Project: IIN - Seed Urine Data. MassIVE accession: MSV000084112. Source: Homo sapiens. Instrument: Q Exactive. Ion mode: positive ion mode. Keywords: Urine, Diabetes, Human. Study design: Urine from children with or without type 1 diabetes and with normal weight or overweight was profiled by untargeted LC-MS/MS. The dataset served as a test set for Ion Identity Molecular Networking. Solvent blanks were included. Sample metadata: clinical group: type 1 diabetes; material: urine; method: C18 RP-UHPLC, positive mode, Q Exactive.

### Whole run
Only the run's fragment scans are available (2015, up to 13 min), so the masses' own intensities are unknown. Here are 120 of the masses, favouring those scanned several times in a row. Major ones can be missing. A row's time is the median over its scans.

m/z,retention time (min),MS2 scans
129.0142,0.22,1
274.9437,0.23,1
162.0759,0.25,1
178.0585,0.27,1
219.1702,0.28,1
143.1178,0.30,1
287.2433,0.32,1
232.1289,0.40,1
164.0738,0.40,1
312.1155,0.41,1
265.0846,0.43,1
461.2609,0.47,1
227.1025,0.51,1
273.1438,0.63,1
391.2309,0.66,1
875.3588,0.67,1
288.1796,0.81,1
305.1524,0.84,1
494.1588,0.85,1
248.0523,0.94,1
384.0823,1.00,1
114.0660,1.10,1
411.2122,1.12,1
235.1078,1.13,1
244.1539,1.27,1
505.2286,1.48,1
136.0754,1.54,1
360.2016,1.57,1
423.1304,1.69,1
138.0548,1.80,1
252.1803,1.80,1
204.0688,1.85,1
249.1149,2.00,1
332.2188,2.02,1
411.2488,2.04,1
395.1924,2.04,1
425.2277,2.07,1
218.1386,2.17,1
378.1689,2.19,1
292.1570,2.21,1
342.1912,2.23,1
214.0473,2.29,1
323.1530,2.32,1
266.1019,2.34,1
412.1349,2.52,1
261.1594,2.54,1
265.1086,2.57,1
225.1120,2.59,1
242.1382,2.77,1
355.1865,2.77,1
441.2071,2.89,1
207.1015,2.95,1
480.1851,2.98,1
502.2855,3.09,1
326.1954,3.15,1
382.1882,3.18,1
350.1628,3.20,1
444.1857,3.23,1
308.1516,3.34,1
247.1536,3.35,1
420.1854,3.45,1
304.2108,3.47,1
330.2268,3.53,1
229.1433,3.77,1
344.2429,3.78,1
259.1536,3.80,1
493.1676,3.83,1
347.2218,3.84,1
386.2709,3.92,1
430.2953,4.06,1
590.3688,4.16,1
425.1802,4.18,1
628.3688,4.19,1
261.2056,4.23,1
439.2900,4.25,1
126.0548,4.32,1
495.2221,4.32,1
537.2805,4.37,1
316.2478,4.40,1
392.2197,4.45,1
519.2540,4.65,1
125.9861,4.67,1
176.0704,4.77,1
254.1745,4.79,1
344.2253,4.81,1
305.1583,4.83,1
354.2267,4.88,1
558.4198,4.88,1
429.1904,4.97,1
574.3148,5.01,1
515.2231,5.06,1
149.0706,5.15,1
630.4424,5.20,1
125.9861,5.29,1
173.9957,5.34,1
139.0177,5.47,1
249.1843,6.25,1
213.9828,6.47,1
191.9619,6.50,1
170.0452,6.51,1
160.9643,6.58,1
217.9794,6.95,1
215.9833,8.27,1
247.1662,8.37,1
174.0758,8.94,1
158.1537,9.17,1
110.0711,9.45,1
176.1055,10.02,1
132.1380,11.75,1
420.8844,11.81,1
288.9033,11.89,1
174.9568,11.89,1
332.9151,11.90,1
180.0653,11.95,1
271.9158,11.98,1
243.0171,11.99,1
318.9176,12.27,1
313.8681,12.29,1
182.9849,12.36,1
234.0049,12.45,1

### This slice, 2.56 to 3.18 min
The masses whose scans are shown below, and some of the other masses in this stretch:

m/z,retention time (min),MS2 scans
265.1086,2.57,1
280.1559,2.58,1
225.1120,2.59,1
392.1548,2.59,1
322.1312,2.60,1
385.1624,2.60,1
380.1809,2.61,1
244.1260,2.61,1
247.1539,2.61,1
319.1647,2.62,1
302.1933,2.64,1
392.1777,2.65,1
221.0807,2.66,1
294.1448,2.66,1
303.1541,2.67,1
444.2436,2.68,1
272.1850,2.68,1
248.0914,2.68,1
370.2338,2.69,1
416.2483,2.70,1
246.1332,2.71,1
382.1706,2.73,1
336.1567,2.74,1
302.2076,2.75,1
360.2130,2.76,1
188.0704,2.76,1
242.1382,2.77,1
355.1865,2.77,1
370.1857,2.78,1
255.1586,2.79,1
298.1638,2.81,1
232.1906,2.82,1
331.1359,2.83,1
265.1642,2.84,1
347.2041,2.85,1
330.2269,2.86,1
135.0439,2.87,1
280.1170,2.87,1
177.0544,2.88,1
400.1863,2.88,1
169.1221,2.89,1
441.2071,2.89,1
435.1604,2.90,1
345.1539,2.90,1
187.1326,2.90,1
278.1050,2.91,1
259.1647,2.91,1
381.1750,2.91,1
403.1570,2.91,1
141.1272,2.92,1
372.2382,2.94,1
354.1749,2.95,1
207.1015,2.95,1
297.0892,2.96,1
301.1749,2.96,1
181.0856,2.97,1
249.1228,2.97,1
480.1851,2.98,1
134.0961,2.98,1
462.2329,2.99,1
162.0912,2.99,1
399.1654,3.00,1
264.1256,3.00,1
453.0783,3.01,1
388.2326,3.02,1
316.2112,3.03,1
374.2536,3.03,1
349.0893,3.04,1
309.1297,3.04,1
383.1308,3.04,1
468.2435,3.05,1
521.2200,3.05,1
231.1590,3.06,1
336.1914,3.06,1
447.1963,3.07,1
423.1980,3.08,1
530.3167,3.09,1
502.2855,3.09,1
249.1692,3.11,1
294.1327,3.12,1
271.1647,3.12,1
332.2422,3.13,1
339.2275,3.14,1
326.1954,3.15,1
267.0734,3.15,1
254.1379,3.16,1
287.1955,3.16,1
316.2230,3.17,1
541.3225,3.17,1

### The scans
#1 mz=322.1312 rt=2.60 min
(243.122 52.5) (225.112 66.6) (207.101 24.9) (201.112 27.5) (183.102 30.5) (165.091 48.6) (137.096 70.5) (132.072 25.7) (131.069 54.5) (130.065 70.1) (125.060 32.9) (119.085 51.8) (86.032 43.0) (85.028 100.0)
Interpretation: Likely formula C13H23NO6S ([M+H]+, ion C13H24NO6S+).
Peaks: 243.122 = C12H19O5+ loss of CH5NOS | 225.112 = C12H17O4+ | 207.101 = C12H15O3+ | 201.112 = C10H17O4+ | 183.102 = C10H15O3+ | 165.091 = C10H13O2+ | 137.096 = C9H13O+ | 130.065 = C9H8N+ | 125.060 = C7H9O2+ | 119.085 = C9H11+ | 85.028 = C4H5O2+

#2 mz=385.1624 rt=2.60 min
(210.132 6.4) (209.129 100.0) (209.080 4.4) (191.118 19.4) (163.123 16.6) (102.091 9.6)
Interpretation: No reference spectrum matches. No formula scored well. Low-mass fragments fit 163.123 C10H15N2+, 102.091 C5H12NO+.

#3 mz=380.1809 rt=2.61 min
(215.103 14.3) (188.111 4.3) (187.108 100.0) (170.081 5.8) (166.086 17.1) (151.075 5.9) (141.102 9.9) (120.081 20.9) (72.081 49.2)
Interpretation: [M+H]+ of C18H25N3O6; a weak lead is Asp-Val-Phe, CC(C)C(NC(=O)C(N)CC(=O)O)C(=O)NC(Cc1ccccc1)C(=O)O or something close to it.
Peaks: 215.103 = C9H15N2O4+ | 187.108 = C8H15N2O3+ | 170.081 = C8H12NO3+ | 166.086 = C9H12NO2+ | 151.075 = C9H11O2+ | 141.102 = C7H13N2O+ | 120.081 = C8H10N+ | 72.081 = C4H10N+
Ranked candidates for C18H25N3O6 [M+H]+: Asp-Val-Phe, CC(C)C(NC(=O)C(N)CC(=O)O)C(=O)NC(Cc1ccccc1)C(=O)O: 29% | none of these: 71%

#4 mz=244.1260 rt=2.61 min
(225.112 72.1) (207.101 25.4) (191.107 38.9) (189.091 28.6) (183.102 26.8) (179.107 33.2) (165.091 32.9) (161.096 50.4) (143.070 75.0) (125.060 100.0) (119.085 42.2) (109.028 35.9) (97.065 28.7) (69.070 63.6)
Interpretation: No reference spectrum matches. No formula scored well.

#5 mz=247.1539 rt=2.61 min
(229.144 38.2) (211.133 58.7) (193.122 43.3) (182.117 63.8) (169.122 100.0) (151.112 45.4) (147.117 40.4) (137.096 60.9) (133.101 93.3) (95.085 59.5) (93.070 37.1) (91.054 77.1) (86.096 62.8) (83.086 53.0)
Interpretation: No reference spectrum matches. No formula scored well. Precursor loses H2O to 229.144, 2 H2O to 211.133, 3 H2O to 193.122. Low-mass fragments fit 169.122 C10H17O2+, 95.085 C7H11+, 86.096 C5H12N+, 83.086 C6H11+.

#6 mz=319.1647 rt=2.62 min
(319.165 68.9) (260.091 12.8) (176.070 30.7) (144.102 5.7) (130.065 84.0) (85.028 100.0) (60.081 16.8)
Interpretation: [M+H]+ of C17H22N2O4; best candidate, uncertain: C[N+](C)(C)CC(CC(=O)[O-])OC(=O)Cc1c[nH]c2ccccc12. Class: Indoles and derivatives.
Peaks: 319.165 = C17H23N2O4+ (precursor) | 260.091 = C14H14NO4+ loss of C3H9N | 176.070 = C10H10NO2+ | 144.102 = C7H14NO2+ | 130.065 = C9H8N+ | 85.028 = C4H5O2+ | 60.081 = C3H10N+
Ranked candidates for C17H22N2O4 [M+H]+: C[N+](C)(C)CC(CC(=O)[O-])OC(=O)Cc1c[nH]c2ccccc12: 63% | none of these: 37%

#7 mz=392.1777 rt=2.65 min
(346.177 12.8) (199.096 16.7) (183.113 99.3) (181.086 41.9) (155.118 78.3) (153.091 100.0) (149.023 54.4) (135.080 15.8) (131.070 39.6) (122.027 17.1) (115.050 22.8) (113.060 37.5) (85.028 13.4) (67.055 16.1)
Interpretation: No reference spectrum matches. No formula scored well. Low-mass fragments fit 155.118 C8H15N2O+, 135.080 C9H11O+, 131.070 C6H11O3+, 115.050 C4H7N2O2+, 113.060 C6H9O2+, 85.028 C4H5O2+, 67.055 C5H7+.

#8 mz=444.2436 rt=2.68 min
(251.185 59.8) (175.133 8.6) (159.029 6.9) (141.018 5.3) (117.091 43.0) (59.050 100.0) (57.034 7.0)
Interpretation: Likely formula C18H34O11 ([M+NH4]+, ion C18H38NO11+). Class: Organooxygen compounds.
Peaks: 251.185 = C12H27O5+ | 175.133 = C9H19O3+ | 159.029 = C6H7O5+ | 141.018 = C6H5O4+ | 117.091 = C6H13O2+ | 59.050 = C3H7O+ | 57.034 = C3H5O+

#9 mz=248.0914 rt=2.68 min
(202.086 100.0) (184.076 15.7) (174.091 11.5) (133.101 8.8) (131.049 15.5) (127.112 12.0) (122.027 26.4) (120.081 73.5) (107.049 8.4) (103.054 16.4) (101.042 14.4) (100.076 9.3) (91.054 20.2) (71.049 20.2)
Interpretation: Ion formula C13H14NO4+; adduct and structure open.
Peaks: 202.086 = C12H12NO2+ loss of CH2O2 | 184.076 = C12H10NO+ loss of CH2O2 + H2O | 174.091 = C11H12NO+ loss of C2H2O3 | 133.101 = C10H13+ | 131.049 = C9H7O+ | 120.081 = C8H10N+ | 107.049 = C7H7O+ | 103.054 = C8H7+ | 100.076 = C5H10NO+ | 91.054 = C7H7+ | 71.049 = C4H7O+
Ranked candidates: N-succinyl-phenylalanine, O=C(O)CCC(=O)NC(Cc1ccccc1)C(=O)O as [M+H-H2O]+: 9% | O=CC=CC(=O)NC(Cc1ccccc1)C(=O)O as [M+H]+ (in silico): 7% | 2-(2,5-dihydroxypyrrol-1-yl)-3-phenylpropanoic acid, O=C(O)C(Cc1ccccc1)n1c(O)ccc1O as [M+H]+: 3% | none of these: 81%

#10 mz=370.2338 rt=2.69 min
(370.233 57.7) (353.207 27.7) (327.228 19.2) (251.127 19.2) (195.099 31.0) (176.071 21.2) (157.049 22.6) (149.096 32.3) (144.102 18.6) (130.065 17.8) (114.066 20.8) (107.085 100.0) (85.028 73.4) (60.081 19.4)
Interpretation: Best formula C18H31N3O5 as [M+H]+; not identified further.
Peaks: 370.233 = C18H32N3O5+ (precursor) | 353.207 = C18H29N2O5+ loss of NH3 | 327.228 = C17H31N2O4+ loss of HNCO | 251.127 = C14H19O4+ | 176.071 = C10H10NO2+ | 157.049 = C7H9O4+ | 149.096 = C10H13O+ | 144.102 = C7H14NO2+ | 130.065 = C9H8N+ | 114.066 = C4H8N3O+ | 107.085 = C8H11+ | 85.028 = C4H5O2+ | 60.081 = C3H10N+

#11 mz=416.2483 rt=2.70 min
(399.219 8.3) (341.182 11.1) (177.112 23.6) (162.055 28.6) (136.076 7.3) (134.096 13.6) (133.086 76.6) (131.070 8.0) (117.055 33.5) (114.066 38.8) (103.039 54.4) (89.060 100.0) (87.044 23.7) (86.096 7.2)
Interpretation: Ion formula C17H38NO10+; adduct and structure open.
Peaks: 341.182 = C14H29O9+ loss of C3H9NO | 177.112 = C8H17O4+ | 162.055 = C9H8NO2+ | 133.086 = C6H13O3+ | 131.070 = C6H11O3+ | 117.055 = C5H9O3+ | 103.039 = C4H7O3+ | 89.060 = C4H9O2+ | 87.044 = C4H7O2+

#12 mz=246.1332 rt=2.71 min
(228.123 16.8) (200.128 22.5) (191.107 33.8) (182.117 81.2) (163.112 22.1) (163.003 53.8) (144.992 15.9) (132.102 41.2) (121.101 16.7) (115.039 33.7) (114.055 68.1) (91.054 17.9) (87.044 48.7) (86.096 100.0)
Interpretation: Likely formula C11H19NO5 ([M+H]+, ion C11H20NO5+). Class: Carboxylic acids and derivatives.
Peaks: 228.123 = C11H18NO4+ loss of H2O | 200.128 = C10H18NO3+ loss of CH2O2 | 182.117 = C10H16NO2+ loss of CH2O2 + H2O | 132.102 = C6H14NO2+ | 121.101 = C9H13+ | 115.039 = C5H7O3+ | 114.055 = C5H8NO2+ | 91.054 = C7H7+ | 87.044 = C4H7O2+ | 86.096 = C5H12N+
Ranked candidates for C11H19NO5 [M+H]+: 2-(4-carboxybutanoylamino)-3-methylpentanoic acid, CCC(C)C(NC(=O)CCCC(=O)O)C(=O)O: 16% | none of these: 84%

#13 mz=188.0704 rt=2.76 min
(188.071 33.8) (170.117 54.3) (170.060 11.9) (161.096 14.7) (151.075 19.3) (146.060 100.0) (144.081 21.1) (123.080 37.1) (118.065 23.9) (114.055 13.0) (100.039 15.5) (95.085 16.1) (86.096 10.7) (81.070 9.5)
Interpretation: Ion formula C11H10NO2+; adduct and structure open.
Peaks: 188.071 = C11H10NO2+ (precursor) | 170.060 = C11H8NO+ loss of H2O | 146.060 = C9H8NO+ loss of C2H2O | 144.081 = C10H10N+ loss of CO2 | 118.065 = C8H8N+ loss of C3H2O2 | 100.039 = C4H6NO2+ loss of C7H4

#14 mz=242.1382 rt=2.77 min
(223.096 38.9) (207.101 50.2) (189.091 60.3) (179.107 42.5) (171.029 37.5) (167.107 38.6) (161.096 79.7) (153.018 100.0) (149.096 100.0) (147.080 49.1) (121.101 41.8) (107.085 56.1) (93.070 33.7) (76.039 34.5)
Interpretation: Ion formula C12H20NO4+; adduct and structure open.
Peaks: 207.101 = C12H15O3+ loss of H2O + NH3 | 189.091 = C12H13O2+ loss of 2 H2O + NH3 | 179.107 = C11H15O2+ loss of CH5NO2 | 167.107 = C10H15O2+ loss of C2H5NO2 | 161.096 = C11H13O+ | 149.096 = C10H13O+ loss of C2H7NO3 | 147.080 = C10H11O+ | 121.101 = C9H13+ | 107.085 = C8H11+ | 93.070 = C7H9+

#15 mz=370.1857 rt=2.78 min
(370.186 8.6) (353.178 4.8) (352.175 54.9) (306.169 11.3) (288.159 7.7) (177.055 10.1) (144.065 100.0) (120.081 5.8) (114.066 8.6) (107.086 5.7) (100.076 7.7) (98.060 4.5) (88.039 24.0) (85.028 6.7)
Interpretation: Likely formula C18H27NO7 ([M+H]+, ion C18H28NO7+).
Peaks: 370.186 = C18H28NO7+ (precursor) | 352.175 = C18H26NO6+ loss of H2O | 306.169 = C17H24NO4+ loss of CH2O2 + H2O | 288.159 = C17H22NO3+ | 177.055 = C10H9O3+ | 144.065 = C6H10NO3+ | 120.081 = C8H10N+ | 107.086 = C8H11+ | 100.076 = C5H10NO+ | 98.060 = C5H8NO+ | 88.039 = C3H6NO2+ | 85.028 = C4H5O2+

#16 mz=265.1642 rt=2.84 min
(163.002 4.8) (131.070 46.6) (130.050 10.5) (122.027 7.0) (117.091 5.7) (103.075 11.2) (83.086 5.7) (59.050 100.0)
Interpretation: Likely formula C12H24O6 ([M+H]+, ion C12H25O6+).
Peaks: 131.070 = C6H11O3+ | 117.091 = C6H13O2+ | 103.075 = C5H11O2+ | 83.086 = C6H11+ | 59.050 = C3H7O+
Ranked candidates for C12H24O6 [M+H]+: 2-[2-(2-hydroxypropoxy)propoxy]propyl 2-hydroxypropanoate, CC(O)COC(C)COC(C)COC(=O)C(C)O: 9% | CC(O)COC(C)COC(C)COC(C)C(=O)O (in silico): 9% | none of these: 82%

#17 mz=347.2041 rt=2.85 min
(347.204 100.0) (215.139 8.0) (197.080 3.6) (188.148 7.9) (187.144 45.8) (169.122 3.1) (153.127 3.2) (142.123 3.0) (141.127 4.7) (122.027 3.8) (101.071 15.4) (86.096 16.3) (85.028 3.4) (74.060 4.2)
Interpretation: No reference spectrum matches. No formula scored well. Low-mass fragments fit 153.127 C10H17O+, 142.123 C8H16NO+, 141.127 C9H17O+, 101.071 C4H9N2O+, 86.096 C5H12N+, 85.028 C4H5O2+, 74.060 C3H8NO+.

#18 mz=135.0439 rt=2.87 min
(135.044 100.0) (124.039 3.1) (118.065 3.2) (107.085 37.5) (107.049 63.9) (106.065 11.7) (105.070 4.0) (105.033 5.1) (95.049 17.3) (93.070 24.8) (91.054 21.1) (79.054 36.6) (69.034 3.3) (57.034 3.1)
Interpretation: Ion formula C8H7O2+; adduct and structure open. Possibly formed in the source.
Peaks: 135.044 = C8H7O2+ (precursor) | 107.049 = C7H7O+ loss of CO | 105.033 = C7H5O+ loss of CH2O | 91.054 = C7H7+ loss of CO2 | 79.054 = C6H7+ loss of C2O2 | 69.034 = C4H5O+ loss of C4H2O

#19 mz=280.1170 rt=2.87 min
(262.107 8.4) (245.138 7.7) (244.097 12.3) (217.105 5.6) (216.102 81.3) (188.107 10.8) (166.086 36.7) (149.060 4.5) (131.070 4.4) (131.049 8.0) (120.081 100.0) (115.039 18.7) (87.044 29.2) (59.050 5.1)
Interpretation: Likely formula C14H17NO5 ([M+H]+, ion C14H18NO5+). Class: Carboxylic acids and derivatives.
Peaks: 262.107 = C14H16NO4+ loss of H2O | 244.097 = C14H14NO3+ loss of 2 H2O | 216.102 = C13H14NO2+ loss of CH2O2 + H2O | 188.107 = C12H14NO+ loss of C2H4O4 | 166.086 = C9H12NO2+ | 149.060 = C9H9O2+ | 131.070 = C6H11O3+ | 131.049 = C9H7O+ | 120.081 = C8H10N+ | 115.039 = C5H7O3+ | 87.044 = C4H7O2+ | 59.050 = C3H7O+
Ranked candidates for C14H17NO5 [M+H]+: 5-[[(1S)-1-carboxy-2-phenylethyl]amino]-5-oxopentanoic acid, O=C(O)CCCC(=O)NC(Cc1ccccc1)C(=O)O: 14% | CC(CC(=O)NC(Cc1ccccc1)C(=O)O)C(=O)O (in silico): 4% | CC(CC(=O)O)C(=O)NC(Cc1ccccc1)C(=O)O (in silico): 4% | none of these: 78%

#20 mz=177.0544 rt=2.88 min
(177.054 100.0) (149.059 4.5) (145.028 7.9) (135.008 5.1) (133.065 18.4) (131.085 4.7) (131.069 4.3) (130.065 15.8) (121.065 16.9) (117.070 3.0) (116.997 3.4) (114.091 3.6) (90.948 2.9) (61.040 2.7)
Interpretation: Likely formula C10H8O3 ([M+H]+, ion C10H9O3+).
Peaks: 177.054 = C10H9O3+ (precursor) | 149.059 = C9H9O2+ loss of CO | 145.028 = C9H5O2+ loss of CH4O | 133.065 = C9H9O+ loss of CO2 | 121.065 = C8H9O+ loss of C2O2

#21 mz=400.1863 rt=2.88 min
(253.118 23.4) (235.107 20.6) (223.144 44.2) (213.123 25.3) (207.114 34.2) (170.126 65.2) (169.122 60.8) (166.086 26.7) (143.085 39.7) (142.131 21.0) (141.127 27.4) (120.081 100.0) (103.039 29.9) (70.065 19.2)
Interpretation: Best ion formula, uncertain: C21H26N3O5+.
Peaks: 253.118 = C12H17N2O4+ | 235.107 = C12H15N2O3+ | 223.144 = C12H19N2O2+ | 213.123 = C10H17N2O3+ | 169.122 = C10H17O2+ | 166.086 = C9H12NO2+ | 143.085 = C11H11+ | 141.127 = C9H17O+ | 120.081 = C8H10N+ | 103.039 = C4H7O3+ | 70.065 = C4H8N+
Ranked candidates for C21H25N3O5 [M+H]+: Ser-Phe-Phe, NC(CO)C(=O)NC(Cc1ccccc1)C(=O)NC(Cc1ccccc1)C(=O)O: 20% | Phe-Ser-Phe, NC(Cc1ccccc1)C(=O)NC(CO)C(=O)NC(Cc1ccccc1)C(=O)O: 12% | NCC(O)C(=O)NC(Cc1ccccc1)C(=O)NC(Cc1ccccc1)C(=O)O: 5% | Phe-Phe-Ser, NC(Cc1ccccc1)C(=O)NC(Cc1ccccc1)C(=O)NC(CO)C(=O)O: 5% | Ala-Tyr-Phe, CC(N)C(=O)NC(Cc1ccc(O)cc1)C(=O)NC(Cc1ccccc1)C(=O)O: 4% | none of these: 54%

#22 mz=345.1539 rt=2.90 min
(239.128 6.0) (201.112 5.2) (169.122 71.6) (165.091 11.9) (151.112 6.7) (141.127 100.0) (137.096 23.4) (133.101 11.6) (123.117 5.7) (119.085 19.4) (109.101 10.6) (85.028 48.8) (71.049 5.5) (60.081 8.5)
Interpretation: Ion formula C16H25O8+; adduct and structure open.
Peaks: 239.128 = C13H19O4+ | 201.112 = C10H17O4+ | 169.122 = C10H17O2+ | 165.091 = C10H13O2+ | 151.112 = C10H15O+ | 141.127 = C9H17O+ | 137.096 = C9H13O+ | 133.101 = C10H13+ | 123.117 = C9H15+ | 119.085 = C9H11+ | 109.101 = C8H13+ | 85.028 = C4H5O2+ | 71.049 = C4H7O+

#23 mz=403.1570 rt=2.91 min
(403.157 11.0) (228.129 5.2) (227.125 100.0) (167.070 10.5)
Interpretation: Likely formula C16H28O10 ([M+Na]+, ion C16H28NaO10+).
Peaks: 403.157 = C16H28NaO10+ (precursor) | 227.125 = C10H20NaO4+ | 167.070 = C9H11O3+

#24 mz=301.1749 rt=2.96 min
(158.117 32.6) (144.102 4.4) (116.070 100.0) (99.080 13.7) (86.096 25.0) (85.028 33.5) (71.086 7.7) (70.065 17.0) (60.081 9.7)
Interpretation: Likely formula C14H24N2O5 ([M+H]+, ion C14H25N2O5+). Class: Carboxylic acids and derivatives.
Peaks: 158.117 = C8H16NO2+ | 144.102 = C7H14NO2+ | 116.070 = C5H10NO2+ | 99.080 = C6H11O+ | 86.096 = C5H12N+ | 85.028 = C4H5O2+ | 71.086 = C5H11+ | 70.065 = C4H8N+ | 60.081 = C3H10N+
Ranked candidates for C14H24N2O5 [M+H]+: CCC(C)C(NC(=O)C(C)O)C(=O)N1CCCC1C(=O)O (in silico): 14% | none of these: 86%

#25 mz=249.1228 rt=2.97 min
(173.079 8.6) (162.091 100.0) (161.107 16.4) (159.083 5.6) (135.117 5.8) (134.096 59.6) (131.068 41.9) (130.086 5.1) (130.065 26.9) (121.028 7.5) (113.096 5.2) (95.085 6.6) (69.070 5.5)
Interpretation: Ion formula C13H17N2O3+; adduct and structure open.
Peaks: 162.091 = C10H12NO+ loss of C3H5NO2 | 161.107 = C10H13N2+ loss of C3H4O3 | 135.117 = C10H15+ | 134.096 = C9H12N+ | 130.086 = C6H12NO2+ | 130.065 = C9H8N+ | 121.028 = C7H5O2+ | 113.096 = C7H13O+ | 95.085 = C7H11+ | 69.070 = C5H9+

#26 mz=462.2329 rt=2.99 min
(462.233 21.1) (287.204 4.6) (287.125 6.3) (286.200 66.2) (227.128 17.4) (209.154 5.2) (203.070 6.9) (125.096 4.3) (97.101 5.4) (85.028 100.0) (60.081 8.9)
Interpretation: Likely formula C21H35NO10 ([M+H]+, ion C21H36NO10+). Class: Fatty Acyls.
Peaks: 462.233 = C21H36NO10+ (precursor) | 286.200 = C15H28NO4+ | 227.128 = C12H19O4+ | 209.154 = C13H21O2+ | 203.070 = C12H11O3+ | 125.096 = C8H13O+ | 97.101 = C7H13+ | 85.028 = C4H5O2+ | 60.081 = C3H10N+

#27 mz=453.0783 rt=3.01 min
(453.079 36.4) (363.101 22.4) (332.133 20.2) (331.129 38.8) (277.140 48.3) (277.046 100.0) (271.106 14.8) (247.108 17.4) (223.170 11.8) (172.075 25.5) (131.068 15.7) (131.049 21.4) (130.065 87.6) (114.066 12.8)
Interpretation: Ion formula C21H18NaO10+; adduct and structure open. A better scan would help confirm this. Much of the strong signal is not assigned to this ion.

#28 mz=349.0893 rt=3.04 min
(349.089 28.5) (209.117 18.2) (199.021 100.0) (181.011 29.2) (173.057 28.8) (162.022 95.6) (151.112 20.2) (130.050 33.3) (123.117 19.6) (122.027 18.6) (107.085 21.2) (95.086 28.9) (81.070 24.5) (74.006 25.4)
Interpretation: Likely formula C15H18O8 ([M+Na]+, ion C15H18NaO8+). Class: Organooxygen compounds.
Peaks: 349.089 = C15H18NaO8+ (precursor) | 209.117 = C12H17O3+ | 199.021 = C6H8NaO6+ | 181.011 = C6H6NaO5+ | 173.057 = C9H10NaO2+ | 151.112 = C10H15O+ | 123.117 = C9H15+ | 107.085 = C8H11+ | 95.086 = C7H11+ | 81.070 = C6H9+

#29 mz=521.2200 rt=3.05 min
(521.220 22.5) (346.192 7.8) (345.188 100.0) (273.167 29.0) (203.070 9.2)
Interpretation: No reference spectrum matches. Formula candidates: C27H37O8S+, score 0.21. Precursor loses C6H8O6 to 345.188.

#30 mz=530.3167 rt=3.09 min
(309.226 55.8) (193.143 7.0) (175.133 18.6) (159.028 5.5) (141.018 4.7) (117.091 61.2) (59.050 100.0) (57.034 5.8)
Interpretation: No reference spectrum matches. Formula candidates: C23H48NO12+, score 0.70. If right, neutral C23H44O12, [M+NH4]+. Assuming C23H48NO12+: assigned ions: 309.226 C15H33O6+, 193.143 C9H21O4+, 175.133 C9H19O3+, 159.028 C6H7O5+, 141.018 C6H5O4+, 117.091 C6H13O2+, 59.050 C3H7O+, 57.034 C3H5O+.

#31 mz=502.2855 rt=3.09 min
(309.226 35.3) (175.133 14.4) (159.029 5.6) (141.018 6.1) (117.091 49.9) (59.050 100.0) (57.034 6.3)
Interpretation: Likely formula C21H40O12 ([M+NH4]+, ion C21H44NO12+). Class: Organooxygen compounds.
Peaks: 309.226 = C15H33O6+ | 175.133 = C9H19O3+ | 159.029 = C6H7O5+ | 141.018 = C6H5O4+ | 117.091 = C6H13O2+ | 59.050 = C3H7O+ | 57.034 = C3H5O+

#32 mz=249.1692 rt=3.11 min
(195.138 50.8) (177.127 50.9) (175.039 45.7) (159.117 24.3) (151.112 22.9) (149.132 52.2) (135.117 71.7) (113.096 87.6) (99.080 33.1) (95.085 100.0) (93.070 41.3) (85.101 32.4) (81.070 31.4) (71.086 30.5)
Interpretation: Likely formula C12H24O5 ([M+H]+, ion C12H25O5+).
Peaks: 195.138 = C12H19O2+ loss of 3 H2O | 177.127 = C12H17O+ | 159.117 = C12H15+ | 151.112 = C10H15O+ | 149.132 = C11H17+ | 135.117 = C10H15+ | 113.096 = C7H13O+ | 99.080 = C6H11O+ | 95.085 = C7H11+ | 93.070 = C7H9+ | 85.101 = C6H13+ | 81.070 = C6H9+ | 71.086 = C5H11+

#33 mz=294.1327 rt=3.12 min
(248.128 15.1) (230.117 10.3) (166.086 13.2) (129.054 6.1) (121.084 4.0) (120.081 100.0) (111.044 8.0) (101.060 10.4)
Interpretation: Likely formula C15H19NO5 ([M+H]+, ion C15H20NO5+). Class: Carboxylic acids and derivatives.
Peaks: 248.128 = C14H18NO3+ loss of CH2O2 | 230.117 = C14H16NO2+ loss of CH2O2 + H2O | 166.086 = C9H12NO2+ | 129.054 = C6H9O3+ | 120.081 = C8H10N+ | 111.044 = C6H7O2+ | 101.060 = C5H9O2+
Ranked candidates for C15H19NO5 [M+H]+: 6-[(1-carboxy-2-phenylethyl)amino]-6-oxohexanoic acid, O=C(O)CCCCC(=O)NC(Cc1ccccc1)C(=O)O (in silico): 22% | none of these: 78%

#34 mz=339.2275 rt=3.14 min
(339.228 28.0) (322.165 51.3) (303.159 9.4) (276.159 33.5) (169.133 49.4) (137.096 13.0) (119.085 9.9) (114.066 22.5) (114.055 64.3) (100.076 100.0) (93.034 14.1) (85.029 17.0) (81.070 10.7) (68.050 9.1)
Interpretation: Best ion formula, uncertain: C18H31N2O4+.
Peaks: 339.228 = C18H31N2O4+ (precursor) | 276.159 = C16H22NO3+ | 169.133 = C9H17N2O+ | 137.096 = C9H13O+ | 119.085 = C9H11+ | 114.055 = C5H8NO2+ | 100.076 = C5H10NO+ | 93.034 = C6H5O+ | 85.029 = C4H5O2+ | 81.070 = C6H9+ | 68.050 = C4H6N+

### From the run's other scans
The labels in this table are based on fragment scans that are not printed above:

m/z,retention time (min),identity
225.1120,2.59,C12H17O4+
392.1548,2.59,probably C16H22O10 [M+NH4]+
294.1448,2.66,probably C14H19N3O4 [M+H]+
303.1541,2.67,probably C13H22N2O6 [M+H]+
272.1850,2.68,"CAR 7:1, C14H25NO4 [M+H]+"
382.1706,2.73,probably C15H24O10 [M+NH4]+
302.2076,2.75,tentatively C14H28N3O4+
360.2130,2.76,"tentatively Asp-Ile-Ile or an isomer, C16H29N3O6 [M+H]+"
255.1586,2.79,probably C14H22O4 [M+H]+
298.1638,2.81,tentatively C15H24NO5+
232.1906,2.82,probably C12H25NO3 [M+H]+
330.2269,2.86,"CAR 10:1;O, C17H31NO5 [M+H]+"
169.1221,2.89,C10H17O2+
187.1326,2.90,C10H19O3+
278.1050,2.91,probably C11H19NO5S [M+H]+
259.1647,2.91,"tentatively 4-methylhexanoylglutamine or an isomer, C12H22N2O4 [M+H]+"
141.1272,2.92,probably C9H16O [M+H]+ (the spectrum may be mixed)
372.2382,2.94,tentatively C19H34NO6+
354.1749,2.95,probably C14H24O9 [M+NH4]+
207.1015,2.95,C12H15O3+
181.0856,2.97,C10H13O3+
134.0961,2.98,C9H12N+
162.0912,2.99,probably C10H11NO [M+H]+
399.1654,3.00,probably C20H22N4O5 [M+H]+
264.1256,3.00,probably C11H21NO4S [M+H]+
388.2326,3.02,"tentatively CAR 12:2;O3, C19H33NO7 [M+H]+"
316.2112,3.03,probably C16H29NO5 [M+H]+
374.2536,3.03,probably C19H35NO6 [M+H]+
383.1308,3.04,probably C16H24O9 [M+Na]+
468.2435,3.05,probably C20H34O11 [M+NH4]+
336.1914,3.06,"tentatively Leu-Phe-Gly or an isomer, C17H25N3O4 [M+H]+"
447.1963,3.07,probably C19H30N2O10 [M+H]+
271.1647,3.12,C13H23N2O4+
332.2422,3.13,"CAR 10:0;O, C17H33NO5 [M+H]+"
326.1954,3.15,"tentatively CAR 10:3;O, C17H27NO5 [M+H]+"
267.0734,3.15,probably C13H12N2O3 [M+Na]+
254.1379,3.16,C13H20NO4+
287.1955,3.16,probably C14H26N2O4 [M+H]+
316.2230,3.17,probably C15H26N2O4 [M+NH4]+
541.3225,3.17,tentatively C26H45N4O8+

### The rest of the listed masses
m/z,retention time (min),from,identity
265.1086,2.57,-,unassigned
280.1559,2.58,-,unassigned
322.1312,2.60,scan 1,probably C13H23NO6S [M+H]+
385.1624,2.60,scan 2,unassigned
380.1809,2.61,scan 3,"tentatively Asp-Val-Phe or an isomer, C18H25N3O6 [M+H]+"
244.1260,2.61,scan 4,unassigned
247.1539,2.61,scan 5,unassigned
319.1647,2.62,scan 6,"tentatively C[N+](C)(C)CC(CC(=O)[O-])OC(=O)Cc1c[nH]c2ccccc12, C17H22N2O4 [M+H]+"
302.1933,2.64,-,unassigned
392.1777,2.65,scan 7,unassigned
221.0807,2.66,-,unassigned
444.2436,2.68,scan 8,probably C18H34O11 [M+NH4]+
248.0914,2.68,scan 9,C13H14NO4+
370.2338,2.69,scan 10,probably C18H31N3O5 [M+H]+
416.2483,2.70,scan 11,C17H38NO10+
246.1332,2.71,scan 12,probably C11H19NO5 [M+H]+
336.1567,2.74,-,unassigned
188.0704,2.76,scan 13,C11H10NO2+
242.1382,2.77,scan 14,C12H20NO4+
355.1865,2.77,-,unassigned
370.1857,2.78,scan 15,probably C18H27NO7 [M+H]+
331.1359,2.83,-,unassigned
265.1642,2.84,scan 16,probably C12H24O6 [M+H]+
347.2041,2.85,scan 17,unassigned
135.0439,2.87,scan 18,C8H7O2+
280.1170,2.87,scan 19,probably C14H17NO5 [M+H]+
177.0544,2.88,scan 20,probably C10H8O3 [M+H]+
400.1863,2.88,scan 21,tentatively C21H26N3O5+
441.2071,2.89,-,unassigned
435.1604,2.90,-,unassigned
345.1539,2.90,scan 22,C16H25O8+
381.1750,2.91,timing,probably [M+H]+ of the molecule that gives 403.1570 (C16H28O10)
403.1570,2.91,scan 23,probably C16H28O10 [M+Na]+
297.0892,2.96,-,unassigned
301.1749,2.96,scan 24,probably C14H24N2O5 [M+H]+
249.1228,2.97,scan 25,C13H17N2O3+
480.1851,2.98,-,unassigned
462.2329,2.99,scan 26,probably C21H35NO10 [M+H]+
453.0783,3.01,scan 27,probably C21H18NaO10+ (the spectrum may be mixed)
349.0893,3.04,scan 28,probably C15H18O8 [M+Na]+
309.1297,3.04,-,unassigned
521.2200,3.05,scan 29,unassigned
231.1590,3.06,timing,probably [M+H-H2O]+ of the molecule that gives 249.1692 (C12H24O5)
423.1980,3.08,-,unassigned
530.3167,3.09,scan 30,unassigned
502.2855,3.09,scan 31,probably C21H40O12 [M+NH4]+
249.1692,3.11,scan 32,probably C12H24O5 [M+H]+
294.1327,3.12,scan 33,probably C15H19NO5 [M+H]+
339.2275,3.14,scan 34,tentatively C18H31N2O4+

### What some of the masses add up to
- At 2.91 min, 2 masses probably come from one molecule, C16H28O10: 403.1570 [M+Na]+ and 381.1750 [M+H]+.
- At 3.11 min, 2 masses probably come from one molecule, C12H24O5: 249.1692 [M+H]+ and 231.1590 [M+H-H2O]+.